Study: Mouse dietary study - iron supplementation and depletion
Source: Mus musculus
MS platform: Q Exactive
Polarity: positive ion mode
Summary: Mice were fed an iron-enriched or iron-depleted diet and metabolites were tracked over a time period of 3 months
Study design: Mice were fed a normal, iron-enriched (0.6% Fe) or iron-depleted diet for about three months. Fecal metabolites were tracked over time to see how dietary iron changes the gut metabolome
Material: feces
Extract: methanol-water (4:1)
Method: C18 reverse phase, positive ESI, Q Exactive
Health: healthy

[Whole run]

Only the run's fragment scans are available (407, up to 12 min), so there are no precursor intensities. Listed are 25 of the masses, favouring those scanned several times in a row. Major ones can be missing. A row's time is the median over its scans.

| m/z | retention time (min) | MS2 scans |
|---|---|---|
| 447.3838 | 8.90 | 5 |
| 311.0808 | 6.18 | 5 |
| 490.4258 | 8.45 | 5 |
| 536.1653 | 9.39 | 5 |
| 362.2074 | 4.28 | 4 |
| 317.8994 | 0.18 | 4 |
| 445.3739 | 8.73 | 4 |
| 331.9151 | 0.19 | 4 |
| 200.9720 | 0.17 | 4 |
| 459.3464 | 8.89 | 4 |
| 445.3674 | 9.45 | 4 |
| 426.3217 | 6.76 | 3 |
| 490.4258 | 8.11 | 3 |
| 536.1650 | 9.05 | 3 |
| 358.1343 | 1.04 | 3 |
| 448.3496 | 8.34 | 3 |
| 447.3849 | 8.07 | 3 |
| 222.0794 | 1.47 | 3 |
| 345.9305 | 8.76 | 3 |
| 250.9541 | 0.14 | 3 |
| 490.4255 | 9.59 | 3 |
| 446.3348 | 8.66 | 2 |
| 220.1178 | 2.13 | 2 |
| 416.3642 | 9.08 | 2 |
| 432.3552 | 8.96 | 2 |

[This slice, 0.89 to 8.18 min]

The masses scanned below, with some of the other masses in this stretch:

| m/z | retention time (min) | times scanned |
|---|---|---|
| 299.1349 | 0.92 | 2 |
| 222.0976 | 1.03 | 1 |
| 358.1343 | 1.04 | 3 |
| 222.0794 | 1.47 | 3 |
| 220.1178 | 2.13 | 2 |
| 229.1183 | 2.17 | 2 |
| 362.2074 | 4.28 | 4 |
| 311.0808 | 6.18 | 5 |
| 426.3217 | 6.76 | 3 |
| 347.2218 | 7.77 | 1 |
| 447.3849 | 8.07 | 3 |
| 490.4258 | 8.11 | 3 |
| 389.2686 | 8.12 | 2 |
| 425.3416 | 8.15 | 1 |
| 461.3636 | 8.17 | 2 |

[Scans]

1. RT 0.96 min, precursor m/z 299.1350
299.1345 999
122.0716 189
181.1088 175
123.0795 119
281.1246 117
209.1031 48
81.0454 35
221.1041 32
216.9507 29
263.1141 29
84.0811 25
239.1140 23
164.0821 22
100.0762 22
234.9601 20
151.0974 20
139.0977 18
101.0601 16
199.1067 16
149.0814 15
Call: C12H19N4O5+; most likely C12H18N4O5 as [M+H]+. No structure assigned.
Peak formulas, by exact mass:
- 299.1345: C12H19N4O5+ precursor
- 281.1246: C12H17N4O4+
- 263.1141: C12H15N4O3+
- 239.1140: C10H15N4O3+
- 221.1041: C10H13N4O2+
- 209.1031: C9H13N4O2+
- 181.1088: C8H13N4O+
- 164.0821: C8H10N3O+
- 149.0814: C6H13O4+
- 139.0977: C6H11N4+
- 123.0795: C6H9N3+•
- 122.0716: C6H8N3+
- 101.0601: C5H9O2+
- 100.0762: C5H10NO+
- 84.0811: C5H10N+
- 81.0454: C4H5N2+

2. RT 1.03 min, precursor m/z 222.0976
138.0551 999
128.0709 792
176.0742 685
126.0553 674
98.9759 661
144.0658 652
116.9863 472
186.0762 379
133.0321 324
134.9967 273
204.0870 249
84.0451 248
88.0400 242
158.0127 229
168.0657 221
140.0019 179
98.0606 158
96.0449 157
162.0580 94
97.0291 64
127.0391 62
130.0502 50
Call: C8H16NO6+; most likely C8H15NO6 as [M+H]+. No structure assigned. Class: Organooxygen compounds.
Peak formulas, by exact mass:
- 204.0870: C8H14NO5+
- 186.0762: C8H12NO4+
- 168.0657: C8H10NO3+
- 144.0658: C6H10NO3+
- 138.0551: C7H8NO2+
- 130.0502: C5H8NO3+
- 128.0709: C6H10NO2+
- 127.0391: C6H7O3+
- 126.0553: C6H8NO2+
- 98.0606: C5H8NO+
- 97.0291: C5H5O2+
- 96.0449: C5H6NO+
- 88.0400: C3H6NO2+
- 84.0451: C4H6NO+
Chance of each structure for C8H15NO6 [M+H]+:
- N-Acetyl-D-Mannosamine, CC(=O)NC(C=O)C(O)C(O)C(O)CO, p=0.09
- N-acetylglucosamine, CC(=O)NC1C(O)OC(CO)C(O)C1O, p=0.03
- something else, p=0.88

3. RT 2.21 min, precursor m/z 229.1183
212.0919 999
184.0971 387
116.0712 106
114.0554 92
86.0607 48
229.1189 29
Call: C10H17N2O4+; most likely C10H16N2O4 as [M+H]+. No structure assigned. Class: Carboxylic acids and derivatives.
Peak formulas, by exact mass:
- 229.1189: C10H17N2O4+ precursor
- 212.0919: C10H14NO4+
- 184.0971: C9H14NO3+
- 116.0712: C5H10NO2+
- 114.0554: C5H8NO2+
- 86.0607: C4H8NO+
Chance of each structure for C10H16N2O4 [M+H]+:
- NC(=O)CCCC(=O)N1CCCC1C(=O)O (in silico), p=0.22
- CC(CC(N)=O)C(=O)N1CCCC1C(=O)O, p=0.05
- something else, p=0.73

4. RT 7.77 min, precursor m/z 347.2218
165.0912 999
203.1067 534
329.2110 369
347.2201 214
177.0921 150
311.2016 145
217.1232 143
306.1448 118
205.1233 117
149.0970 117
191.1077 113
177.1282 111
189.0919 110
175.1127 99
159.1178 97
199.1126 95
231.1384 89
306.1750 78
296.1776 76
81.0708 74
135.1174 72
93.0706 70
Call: The ion is C21H31O4+.
Peak formulas, by exact mass:
- 347.2201: C21H31O4+ precursor
- 329.2110: C21H29O3+
- 311.2016: C21H27O2+
- 231.1384: C15H19O2+
- 217.1232: C14H17O2+
- 205.1233: C13H17O2+
- 203.1067: C13H15O2+
- 199.1126: C14H15O+
- 191.1077: C12H15O2+
- 189.0919: C12H13O2+
- 177.1282: C12H17O+
- 177.0921: C11H13O2+
- 175.1127: C12H15O+
- 165.0912: C10H13O2+
- 159.1178: C12H15+
- 149.0970: C10H13O+
- 135.1174: C10H15+
- 93.0706: C7H9+
- 81.0708: C6H9+

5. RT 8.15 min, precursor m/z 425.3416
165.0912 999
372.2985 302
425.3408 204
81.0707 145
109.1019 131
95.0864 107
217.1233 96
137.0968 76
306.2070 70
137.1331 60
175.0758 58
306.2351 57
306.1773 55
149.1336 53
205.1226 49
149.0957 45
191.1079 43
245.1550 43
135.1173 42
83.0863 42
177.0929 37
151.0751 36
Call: C29H45O2+; most likely C29H44O2 as [M+H]+. No structure assigned. Class: Prenol lipids.
Peak formulas, by exact mass:
- 425.3408: C29H45O2+ precursor
- 245.1550: C16H21O2+
- 217.1233: C14H17O2+
- 205.1226: C13H17O2+
- 191.1079: C12H15O2+
- 175.0758: C11H11O2+
- 165.0912: C10H13O2+
- 149.1336: C11H17+
- 149.0957: C10H13O+
- 137.1331: C10H17+
- 137.0968: C9H13O+
- 135.1173: C10H15+
- 109.1019: C8H13+
- 95.0864: C7H11+
- 83.0863: C6H11+
- 81.0707: C6H9+
Chance of each structure:
- alpha-Tocotrienol, CC(C)=CCCC(C)=CCCC(C)=CCCC1(C)CCc2c(C)c(O)c(C)c(C)c2O1 as [M+H]+, p=0.37
- C=C(CCC=C(C)CCC=C(C)CCC=C(C)C)CCc1c(C)c(O)c(C)c(C)c1O as [M+H]+, p=0.07
- 13'-carboxy-alpha-tocopherol, Cc1c(C)c2c(c(C)c1O)CCC(C)(CCCC(C)CCCC(C)CCCC(C)C(=O)O)O2 as [M+H-2H2O]+, p=0.04
- something else, p=0.52

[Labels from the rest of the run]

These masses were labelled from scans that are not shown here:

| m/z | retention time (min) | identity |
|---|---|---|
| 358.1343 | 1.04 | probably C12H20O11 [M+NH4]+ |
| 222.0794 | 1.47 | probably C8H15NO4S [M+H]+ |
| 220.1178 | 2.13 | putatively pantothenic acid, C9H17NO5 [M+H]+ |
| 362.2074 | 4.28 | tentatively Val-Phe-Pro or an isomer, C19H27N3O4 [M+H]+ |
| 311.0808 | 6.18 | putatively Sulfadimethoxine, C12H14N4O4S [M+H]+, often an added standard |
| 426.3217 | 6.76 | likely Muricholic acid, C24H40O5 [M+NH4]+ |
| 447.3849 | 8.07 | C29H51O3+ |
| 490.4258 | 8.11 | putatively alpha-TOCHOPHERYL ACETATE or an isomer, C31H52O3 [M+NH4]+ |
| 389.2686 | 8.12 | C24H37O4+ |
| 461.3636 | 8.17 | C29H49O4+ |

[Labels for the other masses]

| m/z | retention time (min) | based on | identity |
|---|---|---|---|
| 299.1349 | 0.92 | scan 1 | probably C12H18N4O5 [M+H]+ |
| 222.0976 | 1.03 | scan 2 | probably C8H15NO6 [M+H]+ |
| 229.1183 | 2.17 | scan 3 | probably C10H16N2O4 [M+H]+ |
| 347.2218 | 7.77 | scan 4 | C21H31O4+ |
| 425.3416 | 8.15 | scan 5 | probably C29H44O2 [M+H]+ |